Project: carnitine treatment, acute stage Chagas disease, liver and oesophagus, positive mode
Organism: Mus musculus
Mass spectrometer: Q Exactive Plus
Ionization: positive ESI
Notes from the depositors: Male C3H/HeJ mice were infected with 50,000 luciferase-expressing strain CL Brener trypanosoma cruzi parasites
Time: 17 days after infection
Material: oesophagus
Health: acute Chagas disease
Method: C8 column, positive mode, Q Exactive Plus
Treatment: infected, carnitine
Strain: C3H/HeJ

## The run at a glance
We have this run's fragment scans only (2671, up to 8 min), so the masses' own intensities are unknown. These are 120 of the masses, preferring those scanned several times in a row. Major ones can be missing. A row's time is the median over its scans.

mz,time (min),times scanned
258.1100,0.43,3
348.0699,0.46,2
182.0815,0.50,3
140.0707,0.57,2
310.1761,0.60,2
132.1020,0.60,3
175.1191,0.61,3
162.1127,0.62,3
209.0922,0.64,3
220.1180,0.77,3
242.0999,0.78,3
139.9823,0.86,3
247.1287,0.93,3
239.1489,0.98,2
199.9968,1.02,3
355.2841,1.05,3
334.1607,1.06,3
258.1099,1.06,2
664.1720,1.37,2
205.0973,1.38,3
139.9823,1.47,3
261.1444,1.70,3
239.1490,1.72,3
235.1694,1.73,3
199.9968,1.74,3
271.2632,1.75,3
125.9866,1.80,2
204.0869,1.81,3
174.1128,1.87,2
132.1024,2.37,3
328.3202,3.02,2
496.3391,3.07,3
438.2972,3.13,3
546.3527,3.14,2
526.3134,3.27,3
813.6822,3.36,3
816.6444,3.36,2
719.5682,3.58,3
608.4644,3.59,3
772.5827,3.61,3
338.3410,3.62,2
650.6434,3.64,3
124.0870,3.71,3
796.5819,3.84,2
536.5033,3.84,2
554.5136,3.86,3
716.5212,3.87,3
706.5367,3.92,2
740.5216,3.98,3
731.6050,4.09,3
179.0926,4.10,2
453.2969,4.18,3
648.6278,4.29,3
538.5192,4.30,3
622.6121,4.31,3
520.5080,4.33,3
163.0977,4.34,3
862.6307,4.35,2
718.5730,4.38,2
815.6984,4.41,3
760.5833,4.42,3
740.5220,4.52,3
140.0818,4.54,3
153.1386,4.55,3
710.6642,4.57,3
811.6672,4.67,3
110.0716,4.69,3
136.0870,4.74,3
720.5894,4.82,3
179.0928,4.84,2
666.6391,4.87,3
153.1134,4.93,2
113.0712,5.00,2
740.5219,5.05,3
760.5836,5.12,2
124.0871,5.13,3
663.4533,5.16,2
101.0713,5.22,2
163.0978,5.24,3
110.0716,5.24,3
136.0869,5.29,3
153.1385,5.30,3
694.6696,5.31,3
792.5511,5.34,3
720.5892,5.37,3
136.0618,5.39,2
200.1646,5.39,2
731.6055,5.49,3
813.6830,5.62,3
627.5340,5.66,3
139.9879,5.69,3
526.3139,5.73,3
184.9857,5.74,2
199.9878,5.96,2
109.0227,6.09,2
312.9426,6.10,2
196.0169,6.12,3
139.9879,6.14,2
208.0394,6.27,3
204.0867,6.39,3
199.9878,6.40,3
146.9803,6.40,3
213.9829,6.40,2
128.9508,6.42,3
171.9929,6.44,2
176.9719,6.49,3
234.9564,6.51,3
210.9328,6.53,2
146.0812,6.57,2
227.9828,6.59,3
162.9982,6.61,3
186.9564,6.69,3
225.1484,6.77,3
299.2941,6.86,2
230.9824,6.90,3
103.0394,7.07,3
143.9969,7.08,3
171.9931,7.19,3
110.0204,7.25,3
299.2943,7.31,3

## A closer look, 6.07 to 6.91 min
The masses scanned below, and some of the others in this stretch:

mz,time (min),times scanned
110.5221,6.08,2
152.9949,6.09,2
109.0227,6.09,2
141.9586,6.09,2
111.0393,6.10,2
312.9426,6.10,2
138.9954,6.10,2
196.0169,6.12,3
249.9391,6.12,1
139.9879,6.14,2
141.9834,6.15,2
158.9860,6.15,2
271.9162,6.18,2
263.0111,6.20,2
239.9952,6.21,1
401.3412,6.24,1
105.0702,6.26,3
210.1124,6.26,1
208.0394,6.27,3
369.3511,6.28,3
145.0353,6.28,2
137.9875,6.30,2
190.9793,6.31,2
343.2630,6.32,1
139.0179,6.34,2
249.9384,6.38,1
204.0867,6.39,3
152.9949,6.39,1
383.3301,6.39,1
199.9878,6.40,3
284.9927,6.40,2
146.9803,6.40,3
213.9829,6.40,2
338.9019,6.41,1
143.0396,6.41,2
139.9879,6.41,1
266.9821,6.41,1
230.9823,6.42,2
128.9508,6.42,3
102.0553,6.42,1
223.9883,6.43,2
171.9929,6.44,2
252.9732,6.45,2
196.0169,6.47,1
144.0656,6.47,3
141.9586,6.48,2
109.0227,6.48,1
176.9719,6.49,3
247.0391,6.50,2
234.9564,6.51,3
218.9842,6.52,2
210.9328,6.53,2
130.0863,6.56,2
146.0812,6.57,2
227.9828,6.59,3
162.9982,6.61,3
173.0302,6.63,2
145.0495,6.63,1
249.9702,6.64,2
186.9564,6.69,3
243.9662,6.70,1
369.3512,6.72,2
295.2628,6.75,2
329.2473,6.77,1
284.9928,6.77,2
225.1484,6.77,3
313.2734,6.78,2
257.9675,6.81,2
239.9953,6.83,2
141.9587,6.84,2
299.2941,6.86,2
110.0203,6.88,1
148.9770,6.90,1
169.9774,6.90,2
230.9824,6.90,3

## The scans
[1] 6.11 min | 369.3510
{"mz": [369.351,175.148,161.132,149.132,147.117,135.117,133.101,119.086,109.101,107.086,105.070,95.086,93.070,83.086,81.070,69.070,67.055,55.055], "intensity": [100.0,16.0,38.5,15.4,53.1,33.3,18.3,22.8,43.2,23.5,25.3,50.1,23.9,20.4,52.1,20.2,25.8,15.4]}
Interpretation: The ion is C27H45+. Class: Steroids and steroid derivatives.
Assigned peaks: m/z 55.055 C4H7+ | m/z 67.055 C5H7+ | m/z 69.070 C5H9+ | m/z 81.070 C6H9+ | m/z 83.086 C6H11+ | m/z 93.070 C7H9+ | m/z 95.086 C7H11+ | m/z 105.070 C8H9+ | m/z 107.086 C8H11+ | m/z 109.101 C8H13+ | m/z 119.086 C9H11+ | m/z 133.101 C10H13+ | m/z 135.117 C10H15+ | m/z 147.117 C11H15+ | m/z 149.132 C11H17+ | m/z 161.132 C12H17+ | m/z 175.148 C13H19+ | m/z 369.351 C27H45+ precursor

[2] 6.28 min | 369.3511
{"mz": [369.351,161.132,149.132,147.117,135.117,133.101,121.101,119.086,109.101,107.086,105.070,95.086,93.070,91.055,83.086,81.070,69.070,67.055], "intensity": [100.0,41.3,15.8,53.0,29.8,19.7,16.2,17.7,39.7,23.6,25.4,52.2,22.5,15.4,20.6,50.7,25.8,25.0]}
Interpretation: The ion is C27H45+.
Assigned peaks: m/z 67.055 C5H7+ | m/z 69.070 C5H9+ | m/z 81.070 C6H9+ | m/z 83.086 C6H11+ | m/z 91.055 C7H7+ | m/z 93.070 C7H9+ | m/z 95.086 C7H11+ | m/z 105.070 C8H9+ | m/z 107.086 C8H11+ | m/z 109.101 C8H13+ | m/z 119.086 C9H11+ | m/z 121.101 C9H13+ | m/z 133.101 C10H13+ | m/z 135.117 C10H15+ | m/z 147.117 C11H15+ | m/z 149.132 C11H17+ | m/z 161.132 C12H17+ | m/z 369.351 C27H45+ precursor

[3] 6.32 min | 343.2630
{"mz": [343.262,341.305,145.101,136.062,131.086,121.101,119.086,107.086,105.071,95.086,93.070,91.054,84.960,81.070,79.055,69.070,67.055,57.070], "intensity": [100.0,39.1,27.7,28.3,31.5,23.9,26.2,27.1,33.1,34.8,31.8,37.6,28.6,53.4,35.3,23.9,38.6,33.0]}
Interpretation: The ion is C23H35O2+. Class: Fatty Acyls.
Assigned peaks: m/z 57.070 C4H9+ | m/z 67.055 C5H7+ | m/z 69.070 C5H9+ | m/z 79.055 C6H7+ | m/z 81.070 C6H9+ | m/z 91.054 C7H7+ | m/z 93.070 C7H9+ | m/z 95.086 C7H11+ | m/z 105.071 C8H9+ | m/z 107.086 C8H11+ | m/z 119.086 C9H11+ | m/z 121.101 C9H13+ | m/z 131.086 C10H11+ | m/z 145.101 C11H13+ | m/z 343.262 C23H35O2+ precursor

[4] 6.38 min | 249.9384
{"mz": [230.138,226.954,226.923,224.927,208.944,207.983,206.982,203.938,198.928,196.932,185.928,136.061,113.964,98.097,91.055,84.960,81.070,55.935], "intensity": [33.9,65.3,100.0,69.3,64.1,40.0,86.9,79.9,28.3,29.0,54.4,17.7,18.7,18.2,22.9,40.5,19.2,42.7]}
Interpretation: Likely inorganic or metal-containing ion.

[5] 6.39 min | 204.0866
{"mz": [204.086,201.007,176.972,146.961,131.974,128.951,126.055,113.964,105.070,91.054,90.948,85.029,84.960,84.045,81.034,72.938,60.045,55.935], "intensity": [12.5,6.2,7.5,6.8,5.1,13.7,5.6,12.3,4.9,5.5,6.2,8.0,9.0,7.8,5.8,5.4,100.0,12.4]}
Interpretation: The ion is C8H14NO5+. This scan alone may not settle the call.
Assigned peaks: m/z 60.045 C2H6NO+ | m/z 81.034 C5H5O+ | m/z 84.045 C4H6NO+ | m/z 85.029 C4H5O2+ | m/z 91.054 C7H7+ | m/z 126.055 C6H8NO2+ (C2H6O3 lost) | m/z 204.086 C8H14NO5+ precursor
Ranked candidates: N-Acetyl-glucopyranosylamine, CC(=O)NC1OC(CO)C(O)C(O)C1O as [M+H-H2O]+: 0.07 | CC1=NC2C(O1)OC(CO)C(O)C2O as [M+H]+: 0.03 | CC(=O)NC1C2OCC(O2)C(O)C1O as [M+H]+: 0.03 | other: 0.87

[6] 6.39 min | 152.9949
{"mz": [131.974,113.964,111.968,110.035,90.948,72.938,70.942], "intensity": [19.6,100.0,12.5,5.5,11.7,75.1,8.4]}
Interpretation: Likely inorganic or metal-containing ion.

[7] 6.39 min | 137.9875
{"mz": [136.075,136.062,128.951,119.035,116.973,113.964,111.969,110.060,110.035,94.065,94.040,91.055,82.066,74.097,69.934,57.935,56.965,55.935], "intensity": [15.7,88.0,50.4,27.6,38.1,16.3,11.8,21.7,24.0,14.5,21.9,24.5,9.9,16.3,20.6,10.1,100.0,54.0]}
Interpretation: Likely inorganic or metal-containing ion. This scan alone may not settle the call.

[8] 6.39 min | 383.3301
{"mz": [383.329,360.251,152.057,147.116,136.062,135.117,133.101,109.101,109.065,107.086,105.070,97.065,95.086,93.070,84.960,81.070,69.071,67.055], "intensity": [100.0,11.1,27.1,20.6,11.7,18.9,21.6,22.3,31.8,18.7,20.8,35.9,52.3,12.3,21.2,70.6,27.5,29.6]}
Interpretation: Low-mass fragments fit 147.116 C11H15+, 136.062 C5H6N5+, 135.117 C10H15+, 133.101 C10H13+, 109.101 C8H13+, 107.086 C8H11+, 105.070 C8H9+, 97.065 C6H9O+, 95.086 C7H11+, 93.070 C7H9+, 81.070 C6H9+, 69.071 C5H9+, 67.055 C5H7+. Commonly read as 136.062 (protonated adenine), though other structures fit. No formula scored well. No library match.

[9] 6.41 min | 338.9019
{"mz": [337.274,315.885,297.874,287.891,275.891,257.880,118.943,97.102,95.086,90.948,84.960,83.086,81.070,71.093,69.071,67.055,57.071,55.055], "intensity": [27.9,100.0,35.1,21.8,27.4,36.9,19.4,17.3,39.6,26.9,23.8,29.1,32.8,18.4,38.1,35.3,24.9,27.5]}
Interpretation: Likely inorganic or metal-containing ion. This scan alone may not settle the call.

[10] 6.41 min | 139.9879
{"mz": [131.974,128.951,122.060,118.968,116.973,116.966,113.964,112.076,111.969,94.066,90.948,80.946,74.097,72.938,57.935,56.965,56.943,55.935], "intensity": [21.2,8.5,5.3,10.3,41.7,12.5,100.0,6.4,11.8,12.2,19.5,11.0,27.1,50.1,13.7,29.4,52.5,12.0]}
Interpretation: Likely inorganic or metal-containing ion.

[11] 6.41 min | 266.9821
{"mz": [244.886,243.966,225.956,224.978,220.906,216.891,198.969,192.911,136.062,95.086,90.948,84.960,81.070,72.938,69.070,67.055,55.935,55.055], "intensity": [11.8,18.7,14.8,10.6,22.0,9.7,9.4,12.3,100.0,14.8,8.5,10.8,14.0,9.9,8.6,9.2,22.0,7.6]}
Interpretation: Low-mass fragments fit 55.055 C4H7+. No formula scored well. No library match.

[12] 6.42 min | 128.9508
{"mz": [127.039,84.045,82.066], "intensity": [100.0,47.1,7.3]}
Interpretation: Ion formula probably C2H3Cl2O2+. This spectrum alone may not be enough to confirm it. Much of the strong signal is not assigned to this ion.

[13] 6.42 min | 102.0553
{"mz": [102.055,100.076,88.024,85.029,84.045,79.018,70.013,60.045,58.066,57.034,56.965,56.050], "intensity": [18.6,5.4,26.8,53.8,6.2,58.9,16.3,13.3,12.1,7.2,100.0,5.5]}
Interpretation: Ion formula probably C4H8NO2+. Much of the strong signal is not assigned to this ion.

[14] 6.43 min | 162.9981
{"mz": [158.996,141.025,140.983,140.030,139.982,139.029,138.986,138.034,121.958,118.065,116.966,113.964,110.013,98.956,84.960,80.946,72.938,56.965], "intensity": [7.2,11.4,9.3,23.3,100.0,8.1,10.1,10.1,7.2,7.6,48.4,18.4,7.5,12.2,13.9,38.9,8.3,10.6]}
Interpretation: Likely inorganic or metal-containing ion.

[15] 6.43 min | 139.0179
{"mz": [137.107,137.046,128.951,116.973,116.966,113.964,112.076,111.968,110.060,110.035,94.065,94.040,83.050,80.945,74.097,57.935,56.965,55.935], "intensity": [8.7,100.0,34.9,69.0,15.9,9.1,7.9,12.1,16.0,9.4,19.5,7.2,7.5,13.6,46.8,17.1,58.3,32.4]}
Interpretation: Likely inorganic or metal-containing ion. This scan alone may not settle the call.

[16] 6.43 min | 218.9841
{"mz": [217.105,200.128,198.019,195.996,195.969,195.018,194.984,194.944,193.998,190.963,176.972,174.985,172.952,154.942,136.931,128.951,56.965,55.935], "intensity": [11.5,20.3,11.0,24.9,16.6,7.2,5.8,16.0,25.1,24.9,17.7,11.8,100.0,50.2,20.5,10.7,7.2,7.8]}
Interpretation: Likely inorganic or metal-containing ion. This scan alone may not settle the call.

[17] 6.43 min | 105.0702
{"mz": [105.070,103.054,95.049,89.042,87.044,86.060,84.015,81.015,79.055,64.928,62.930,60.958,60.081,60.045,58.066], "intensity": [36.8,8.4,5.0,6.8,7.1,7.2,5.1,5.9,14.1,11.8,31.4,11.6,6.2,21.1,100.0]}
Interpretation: Ion formula probably C8H9+. This spectrum alone may not be enough to confirm it. Much of the strong signal is not assigned to this ion.

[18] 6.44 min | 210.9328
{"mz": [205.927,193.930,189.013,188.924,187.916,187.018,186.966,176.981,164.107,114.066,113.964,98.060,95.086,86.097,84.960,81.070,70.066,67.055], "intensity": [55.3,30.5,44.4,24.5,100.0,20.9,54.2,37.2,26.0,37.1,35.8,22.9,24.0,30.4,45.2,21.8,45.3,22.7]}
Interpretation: Likely iron adduct ion: FeC7H2NO2Na+.

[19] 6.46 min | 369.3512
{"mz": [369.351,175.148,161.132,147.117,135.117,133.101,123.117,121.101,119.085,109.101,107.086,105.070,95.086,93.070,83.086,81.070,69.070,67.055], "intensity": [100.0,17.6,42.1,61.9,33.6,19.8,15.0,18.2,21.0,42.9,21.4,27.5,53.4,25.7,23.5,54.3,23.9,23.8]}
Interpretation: The ion is C27H45+.
Assigned peaks: m/z 67.055 C5H7+ | m/z 69.070 C5H9+ | m/z 81.070 C6H9+ | m/z 83.086 C6H11+ | m/z 93.070 C7H9+ | m/z 95.086 C7H11+ | m/z 105.070 C8H9+ | m/z 107.086 C8H11+ | m/z 109.101 C8H13+ | m/z 119.085 C9H11+ | m/z 121.101 C9H13+ | m/z 123.117 C9H15+ | m/z 133.101 C10H13+ | m/z 135.117 C10H15+ | m/z 147.117 C11H15+ | m/z 161.132 C12H17+ | m/z 175.148 C13H19+ | m/z 369.351 C27H45+ precursor

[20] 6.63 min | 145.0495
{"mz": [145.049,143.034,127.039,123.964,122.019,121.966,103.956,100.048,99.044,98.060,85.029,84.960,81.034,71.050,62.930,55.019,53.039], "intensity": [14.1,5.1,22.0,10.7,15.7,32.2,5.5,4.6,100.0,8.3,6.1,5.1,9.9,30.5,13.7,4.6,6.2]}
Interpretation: The ion is C6H9O4+.
Assigned peaks: m/z 53.039 C4H5+ (C2H4O4 lost) | m/z 55.019 C3H3O+ (C3H6O3 lost) | m/z 71.050 C4H7O+ (C2H2O3 lost) | m/z 81.034 C5H5O+ (CH2O2 + H2O lost) | m/z 85.029 C4H5O2+ (C2H4O2 lost) | m/z 99.044 C5H7O2+ (CH2O2 lost) | m/z 127.039 C6H7O3+ (H2O lost) | m/z 145.049 C6H9O4+ precursor

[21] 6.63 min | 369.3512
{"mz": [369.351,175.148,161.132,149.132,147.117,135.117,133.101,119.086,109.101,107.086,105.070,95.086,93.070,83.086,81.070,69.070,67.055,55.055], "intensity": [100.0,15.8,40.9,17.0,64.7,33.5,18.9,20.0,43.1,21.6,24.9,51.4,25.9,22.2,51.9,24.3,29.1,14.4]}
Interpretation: The ion is C27H45+.
Assigned peaks: m/z 55.055 C4H7+ | m/z 67.055 C5H7+ | m/z 69.070 C5H9+ | m/z 81.070 C6H9+ | m/z 83.086 C6H11+ | m/z 93.070 C7H9+ | m/z 95.086 C7H11+ | m/z 105.070 C8H9+ | m/z 107.086 C8H11+ | m/z 109.101 C8H13+ | m/z 119.086 C9H11+ | m/z 133.101 C10H13+ | m/z 135.117 C10H15+ | m/z 147.117 C11H15+ | m/z 149.132 C11H17+ | m/z 161.132 C12H17+ | m/z 175.148 C13H19+ | m/z 369.351 C27H45+ precursor

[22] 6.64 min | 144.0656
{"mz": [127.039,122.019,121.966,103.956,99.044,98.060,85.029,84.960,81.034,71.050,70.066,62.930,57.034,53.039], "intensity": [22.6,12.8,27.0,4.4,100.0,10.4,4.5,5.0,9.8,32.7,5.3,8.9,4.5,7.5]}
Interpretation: The ion is C6H10NO3+.
Assigned peaks: m/z 53.039 C4H5+ (C2H5NO3 lost) | m/z 57.034 C3H5O+ (C3H5NO2 lost) | m/z 71.050 C4H7O+ (C2H3NO2 lost) | m/z 81.034 C5H5O+ (CH5NO2 lost) | m/z 85.029 C4H5O2+ (C2H5NO lost) | m/z 99.044 C5H7O2+ (CH3NO lost) | m/z 127.039 C6H7O3+ (NH3 lost)
Ranked candidates for C6H6O3 [M+NH4]+: 3-hydroxy-5-methylfuran-2-carbaldehyde, Cc1cc(O)c(C=O)o1: 0.08 | 2-methyl-5-methylenefuran-3,4-dione, C=C1OC(C)C(=O)C1=O: 0.07 | other: 0.85

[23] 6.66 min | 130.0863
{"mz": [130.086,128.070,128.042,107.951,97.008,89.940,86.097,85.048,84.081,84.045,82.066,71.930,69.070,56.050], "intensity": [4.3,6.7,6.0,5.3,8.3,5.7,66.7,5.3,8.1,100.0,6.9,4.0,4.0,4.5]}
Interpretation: The ion is C6H12NO2+.
Assigned peaks: m/z 56.050 C3H6N+ (C3H6O2 lost) | m/z 69.070 C5H9+ (CH3NO2 lost) | m/z 82.066 C5H8N+ (CH4O2 lost) | m/z 84.045 C4H6NO+ (C2H6O lost) | m/z 84.081 C5H10N+ (CH2O2 lost) | m/z 86.097 C5H12N+ (CO2 lost) | m/z 130.086 C6H12NO2+ precursor

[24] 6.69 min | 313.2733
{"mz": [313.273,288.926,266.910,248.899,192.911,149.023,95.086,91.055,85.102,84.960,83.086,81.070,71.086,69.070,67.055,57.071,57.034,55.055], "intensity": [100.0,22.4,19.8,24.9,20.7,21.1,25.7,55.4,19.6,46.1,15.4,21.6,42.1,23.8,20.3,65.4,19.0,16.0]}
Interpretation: The ion is C19H37O3+.
Assigned peaks: m/z 55.055 C4H7+ | m/z 57.034 C3H5O+ | m/z 57.071 C4H9+ | m/z 67.055 C5H7+ | m/z 69.070 C5H9+ | m/z 71.086 C5H11+ | m/z 81.070 C6H9+ | m/z 83.086 C6H11+ | m/z 85.102 C6H13+ | m/z 91.055 C7H7+ | m/z 95.086 C7H11+ | m/z 313.273 C19H37O3+ precursor

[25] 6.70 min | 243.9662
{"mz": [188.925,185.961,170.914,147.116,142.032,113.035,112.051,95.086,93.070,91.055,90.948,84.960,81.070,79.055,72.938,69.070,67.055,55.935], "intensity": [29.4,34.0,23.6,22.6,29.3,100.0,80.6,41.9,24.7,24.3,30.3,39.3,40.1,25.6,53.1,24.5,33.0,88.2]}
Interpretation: No formula scored well. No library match.

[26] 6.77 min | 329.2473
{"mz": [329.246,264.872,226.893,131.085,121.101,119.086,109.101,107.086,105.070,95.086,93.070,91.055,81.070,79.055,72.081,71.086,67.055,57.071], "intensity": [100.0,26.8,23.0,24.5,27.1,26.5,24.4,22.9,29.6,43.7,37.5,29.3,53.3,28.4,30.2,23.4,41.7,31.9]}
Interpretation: The ion is C22H33O2+.
Assigned peaks: m/z 57.071 C4H9+ | m/z 67.055 C5H7+ | m/z 71.086 C5H11+ | m/z 79.055 C6H7+ | m/z 81.070 C6H9+ | m/z 91.055 C7H7+ | m/z 93.070 C7H9+ | m/z 95.086 C7H11+ | m/z 105.070 C8H9+ | m/z 107.086 C8H11+ | m/z 109.101 C8H13+ | m/z 119.086 C9H11+ | m/z 121.101 C9H13+ | m/z 131.085 C10H11+ | m/z 329.246 C22H33O2+ precursor

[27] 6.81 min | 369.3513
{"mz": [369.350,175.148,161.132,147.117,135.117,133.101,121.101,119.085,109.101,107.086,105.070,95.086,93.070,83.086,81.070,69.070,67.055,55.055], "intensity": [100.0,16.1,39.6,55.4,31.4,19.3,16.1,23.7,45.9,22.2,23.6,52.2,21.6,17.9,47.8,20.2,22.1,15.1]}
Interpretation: The ion is C27H45+.
Assigned peaks: m/z 55.055 C4H7+ | m/z 67.055 C5H7+ | m/z 69.070 C5H9+ | m/z 81.070 C6H9+ | m/z 83.086 C6H11+ | m/z 93.070 C7H9+ | m/z 95.086 C7H11+ | m/z 105.070 C8H9+ | m/z 107.086 C8H11+ | m/z 109.101 C8H13+ | m/z 119.085 C9H11+ | m/z 121.101 C9H13+ | m/z 133.101 C10H13+ | m/z 135.117 C10H15+ | m/z 147.117 C11H15+ | m/z 161.132 C12H17+ | m/z 175.148 C13H19+ | m/z 369.350 C27H45+ precursor

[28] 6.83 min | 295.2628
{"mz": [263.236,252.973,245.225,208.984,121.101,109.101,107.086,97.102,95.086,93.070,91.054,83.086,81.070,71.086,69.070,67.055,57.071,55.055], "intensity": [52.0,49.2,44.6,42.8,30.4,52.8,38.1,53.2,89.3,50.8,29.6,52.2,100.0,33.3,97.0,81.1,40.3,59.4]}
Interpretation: The ion is C19H35O2+.
Assigned peaks: m/z 55.055 C4H7+ | m/z 57.071 C4H9+ | m/z 67.055 C5H7+ | m/z 69.070 C5H9+ | m/z 71.086 C5H11+ | m/z 81.070 C6H9+ | m/z 83.086 C6H11+ | m/z 91.054 C7H7+ | m/z 93.070 C7H9+ | m/z 95.086 C7H11+ | m/z 97.102 C7H13+ | m/z 107.086 C8H11+ | m/z 109.101 C8H13+ | m/z 121.101 C9H13+ | m/z 263.236 C18H31O+ (CH4O lost)

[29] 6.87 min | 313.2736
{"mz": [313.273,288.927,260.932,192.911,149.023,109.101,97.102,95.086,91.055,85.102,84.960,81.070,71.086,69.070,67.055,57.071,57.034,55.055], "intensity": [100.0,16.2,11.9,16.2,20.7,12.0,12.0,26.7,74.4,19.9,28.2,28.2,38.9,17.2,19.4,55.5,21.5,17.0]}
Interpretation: The ion is C19H37O3+.
Assigned peaks: m/z 55.055 C4H7+ | m/z 57.034 C3H5O+ | m/z 57.071 C4H9+ | m/z 67.055 C5H7+ | m/z 69.070 C5H9+ | m/z 71.086 C5H11+ | m/z 81.070 C6H9+ | m/z 85.102 C6H13+ | m/z 91.055 C7H7+ | m/z 95.086 C7H11+ | m/z 97.102 C7H13+ | m/z 109.101 C8H13+ | m/z 313.273 C19H37O3+ precursor

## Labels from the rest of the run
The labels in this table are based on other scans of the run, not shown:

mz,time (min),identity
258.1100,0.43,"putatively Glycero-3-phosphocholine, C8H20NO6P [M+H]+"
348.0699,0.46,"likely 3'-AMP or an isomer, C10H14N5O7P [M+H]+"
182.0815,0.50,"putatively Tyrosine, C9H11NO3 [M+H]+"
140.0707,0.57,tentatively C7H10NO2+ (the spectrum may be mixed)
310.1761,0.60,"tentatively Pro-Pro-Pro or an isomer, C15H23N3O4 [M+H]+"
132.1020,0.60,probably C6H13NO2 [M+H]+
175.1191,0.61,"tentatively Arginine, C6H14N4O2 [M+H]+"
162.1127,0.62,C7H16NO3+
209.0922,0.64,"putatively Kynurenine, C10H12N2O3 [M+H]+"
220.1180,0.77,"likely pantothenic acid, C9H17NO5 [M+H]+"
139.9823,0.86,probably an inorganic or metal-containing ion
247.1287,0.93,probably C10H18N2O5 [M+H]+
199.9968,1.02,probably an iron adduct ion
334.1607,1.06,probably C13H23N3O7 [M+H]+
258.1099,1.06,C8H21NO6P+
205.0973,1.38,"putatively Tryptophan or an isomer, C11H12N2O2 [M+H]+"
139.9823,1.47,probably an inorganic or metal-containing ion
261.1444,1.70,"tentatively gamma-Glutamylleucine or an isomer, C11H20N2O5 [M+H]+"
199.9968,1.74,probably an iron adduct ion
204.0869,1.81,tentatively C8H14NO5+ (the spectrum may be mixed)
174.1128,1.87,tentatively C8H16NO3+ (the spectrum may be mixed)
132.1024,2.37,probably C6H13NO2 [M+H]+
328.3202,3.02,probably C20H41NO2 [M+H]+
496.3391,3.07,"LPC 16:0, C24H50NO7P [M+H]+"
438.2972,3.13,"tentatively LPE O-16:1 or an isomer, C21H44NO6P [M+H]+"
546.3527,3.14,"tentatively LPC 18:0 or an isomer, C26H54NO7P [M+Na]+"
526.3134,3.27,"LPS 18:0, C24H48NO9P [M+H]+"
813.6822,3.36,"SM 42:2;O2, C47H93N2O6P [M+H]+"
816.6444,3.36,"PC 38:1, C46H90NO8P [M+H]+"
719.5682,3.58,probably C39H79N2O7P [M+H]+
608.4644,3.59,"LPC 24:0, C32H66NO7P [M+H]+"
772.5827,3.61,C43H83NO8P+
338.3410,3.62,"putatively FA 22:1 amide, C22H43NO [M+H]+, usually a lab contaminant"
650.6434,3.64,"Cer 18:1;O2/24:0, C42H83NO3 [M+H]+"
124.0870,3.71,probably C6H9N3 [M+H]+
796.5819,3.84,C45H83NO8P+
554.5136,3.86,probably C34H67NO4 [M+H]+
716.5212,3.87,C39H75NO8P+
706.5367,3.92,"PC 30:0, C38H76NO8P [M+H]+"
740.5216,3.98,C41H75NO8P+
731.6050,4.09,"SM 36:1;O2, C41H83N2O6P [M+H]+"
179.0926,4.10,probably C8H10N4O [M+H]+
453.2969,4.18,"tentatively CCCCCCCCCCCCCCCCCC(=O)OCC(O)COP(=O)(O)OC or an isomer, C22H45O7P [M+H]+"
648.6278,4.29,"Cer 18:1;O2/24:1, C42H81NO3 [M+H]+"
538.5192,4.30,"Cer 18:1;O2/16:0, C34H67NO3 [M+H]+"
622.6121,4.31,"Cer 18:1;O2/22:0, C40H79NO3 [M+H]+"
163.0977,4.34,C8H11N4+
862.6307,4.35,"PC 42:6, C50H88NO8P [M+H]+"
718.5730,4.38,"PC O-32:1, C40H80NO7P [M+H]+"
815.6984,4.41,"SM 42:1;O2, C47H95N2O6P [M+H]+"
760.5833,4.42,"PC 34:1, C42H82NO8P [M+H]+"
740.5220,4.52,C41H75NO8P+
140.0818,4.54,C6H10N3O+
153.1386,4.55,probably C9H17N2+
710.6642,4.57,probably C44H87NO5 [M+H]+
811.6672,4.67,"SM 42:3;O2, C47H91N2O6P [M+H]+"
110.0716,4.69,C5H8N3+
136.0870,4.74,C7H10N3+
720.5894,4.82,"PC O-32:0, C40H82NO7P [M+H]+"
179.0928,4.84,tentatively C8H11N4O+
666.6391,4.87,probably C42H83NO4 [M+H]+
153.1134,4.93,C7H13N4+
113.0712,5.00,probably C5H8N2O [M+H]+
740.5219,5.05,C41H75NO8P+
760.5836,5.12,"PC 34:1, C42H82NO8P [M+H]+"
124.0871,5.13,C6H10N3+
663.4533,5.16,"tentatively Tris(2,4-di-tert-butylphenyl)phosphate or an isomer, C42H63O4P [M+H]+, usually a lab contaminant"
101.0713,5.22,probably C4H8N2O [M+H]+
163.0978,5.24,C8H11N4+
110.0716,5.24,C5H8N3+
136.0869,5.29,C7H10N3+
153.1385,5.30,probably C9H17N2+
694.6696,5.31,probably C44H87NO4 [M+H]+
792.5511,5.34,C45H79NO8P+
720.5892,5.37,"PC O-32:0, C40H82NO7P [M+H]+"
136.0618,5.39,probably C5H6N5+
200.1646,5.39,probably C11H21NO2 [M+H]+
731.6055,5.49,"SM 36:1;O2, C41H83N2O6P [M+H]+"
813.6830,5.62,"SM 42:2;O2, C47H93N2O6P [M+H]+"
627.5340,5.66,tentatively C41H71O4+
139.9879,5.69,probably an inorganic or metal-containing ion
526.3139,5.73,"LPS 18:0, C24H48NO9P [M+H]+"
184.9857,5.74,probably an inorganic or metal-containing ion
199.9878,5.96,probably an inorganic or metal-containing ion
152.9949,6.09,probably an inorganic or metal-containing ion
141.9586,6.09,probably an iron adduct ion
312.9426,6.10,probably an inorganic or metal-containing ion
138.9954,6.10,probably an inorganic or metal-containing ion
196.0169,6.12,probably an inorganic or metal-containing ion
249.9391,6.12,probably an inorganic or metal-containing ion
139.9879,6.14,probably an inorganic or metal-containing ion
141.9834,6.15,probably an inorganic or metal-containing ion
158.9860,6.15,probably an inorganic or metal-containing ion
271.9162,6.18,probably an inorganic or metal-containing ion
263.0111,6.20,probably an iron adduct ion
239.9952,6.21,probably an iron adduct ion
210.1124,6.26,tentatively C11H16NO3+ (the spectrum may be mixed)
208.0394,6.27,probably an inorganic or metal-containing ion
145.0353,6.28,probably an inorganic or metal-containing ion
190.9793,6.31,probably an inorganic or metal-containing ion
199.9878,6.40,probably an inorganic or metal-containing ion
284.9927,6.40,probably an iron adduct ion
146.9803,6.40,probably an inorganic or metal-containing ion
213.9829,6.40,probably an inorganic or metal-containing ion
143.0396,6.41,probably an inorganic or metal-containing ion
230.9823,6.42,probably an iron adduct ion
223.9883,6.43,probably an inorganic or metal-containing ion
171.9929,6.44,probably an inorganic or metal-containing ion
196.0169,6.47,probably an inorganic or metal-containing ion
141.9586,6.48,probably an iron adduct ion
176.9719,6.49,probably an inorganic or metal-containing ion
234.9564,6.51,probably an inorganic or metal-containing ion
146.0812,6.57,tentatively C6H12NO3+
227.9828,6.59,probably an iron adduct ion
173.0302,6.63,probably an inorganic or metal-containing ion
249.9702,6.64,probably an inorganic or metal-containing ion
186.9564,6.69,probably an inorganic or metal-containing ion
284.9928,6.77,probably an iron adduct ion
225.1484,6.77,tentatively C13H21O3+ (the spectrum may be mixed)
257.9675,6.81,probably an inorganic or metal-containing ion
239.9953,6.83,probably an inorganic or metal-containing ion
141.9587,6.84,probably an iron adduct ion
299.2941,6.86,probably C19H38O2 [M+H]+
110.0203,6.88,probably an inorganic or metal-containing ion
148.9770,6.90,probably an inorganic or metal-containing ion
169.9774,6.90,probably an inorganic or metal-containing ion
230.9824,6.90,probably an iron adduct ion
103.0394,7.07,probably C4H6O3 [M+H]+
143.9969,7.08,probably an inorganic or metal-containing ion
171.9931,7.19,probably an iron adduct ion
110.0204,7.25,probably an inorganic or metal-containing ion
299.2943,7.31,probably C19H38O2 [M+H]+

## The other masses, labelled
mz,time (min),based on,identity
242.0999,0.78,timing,probably [M+Na]+ of the molecule that gives 220.1180 (likely pantothenic acid)
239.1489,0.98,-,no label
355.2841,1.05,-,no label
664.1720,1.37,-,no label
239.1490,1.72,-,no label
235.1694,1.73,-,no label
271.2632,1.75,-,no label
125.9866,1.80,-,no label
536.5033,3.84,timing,probably [M+H-H2O]+ of the molecule that gives 554.5136 (C34H67NO4)
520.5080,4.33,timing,probably [M+H-H2O]+ of the molecule that gives 538.5192 (Cer 18:1;O2/16:0)
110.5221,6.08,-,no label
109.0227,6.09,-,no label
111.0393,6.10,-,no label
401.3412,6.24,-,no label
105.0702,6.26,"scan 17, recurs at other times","tentatively C8H9+ (the spectrum may be mixed) (perhaps background, or a peak's tail)"
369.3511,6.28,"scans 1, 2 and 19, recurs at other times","C27H45+ (perhaps background, or a peak's tail)"
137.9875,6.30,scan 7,probably an inorganic or metal-containing ion
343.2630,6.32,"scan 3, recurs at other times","C23H35O2+ (perhaps background, or a peak's tail)"
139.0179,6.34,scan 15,probably an inorganic or metal-containing ion
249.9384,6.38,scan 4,probably an inorganic or metal-containing ion
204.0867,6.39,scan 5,probably C8H14NO5+
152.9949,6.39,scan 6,probably an inorganic or metal-containing ion
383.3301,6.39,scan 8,no label
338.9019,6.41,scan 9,probably an inorganic or metal-containing ion
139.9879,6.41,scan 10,probably an inorganic or metal-containing ion
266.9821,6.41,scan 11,no label
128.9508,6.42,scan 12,tentatively C2H3Cl2O2+ (the spectrum may be mixed)
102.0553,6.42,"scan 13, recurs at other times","tentatively C4H8NO2+ (the spectrum may be mixed) (perhaps background, or a peak's tail)"
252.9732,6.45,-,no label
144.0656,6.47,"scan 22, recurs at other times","C6H10NO3+ (perhaps background, or a peak's tail)"
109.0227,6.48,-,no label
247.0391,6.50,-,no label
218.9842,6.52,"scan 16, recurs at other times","probably an inorganic or metal-containing ion (perhaps background, or a peak's tail)"
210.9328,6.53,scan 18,probably an iron adduct ion
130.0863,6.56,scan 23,C6H12NO2+
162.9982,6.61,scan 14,probably an inorganic or metal-containing ion
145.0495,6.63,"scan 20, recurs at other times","C6H9O4+ (perhaps background, or a peak's tail)"
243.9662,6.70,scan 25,no label
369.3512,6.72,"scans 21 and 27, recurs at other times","C27H45+ (perhaps background, or a peak's tail)"
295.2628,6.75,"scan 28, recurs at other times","C19H35O2+ (perhaps background, or a peak's tail)"
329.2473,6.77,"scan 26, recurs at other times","C22H33O2+ (perhaps background, or a peak's tail)"
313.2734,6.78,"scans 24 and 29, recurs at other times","C19H37O3+ (perhaps background, or a peak's tail)"

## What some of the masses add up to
- At 0.77 min, 2 masses probably come from one molecule, likely pantothenic acid (C9H17NO5): 220.1180 [M+H]+ and 242.0999 [M+Na]+.
- At 3.86 min, 2 masses probably come from one molecule, C34H67NO4: 554.5136 [M+H]+ and 536.5033 [M+H-H2O]+.
- At 4.30 min, 2 masses probably come from one molecule, Cer 18:1;O2/16:0 (C34H67NO3): 538.5192 [M+H]+ and 520.5080 [M+H-H2O]+.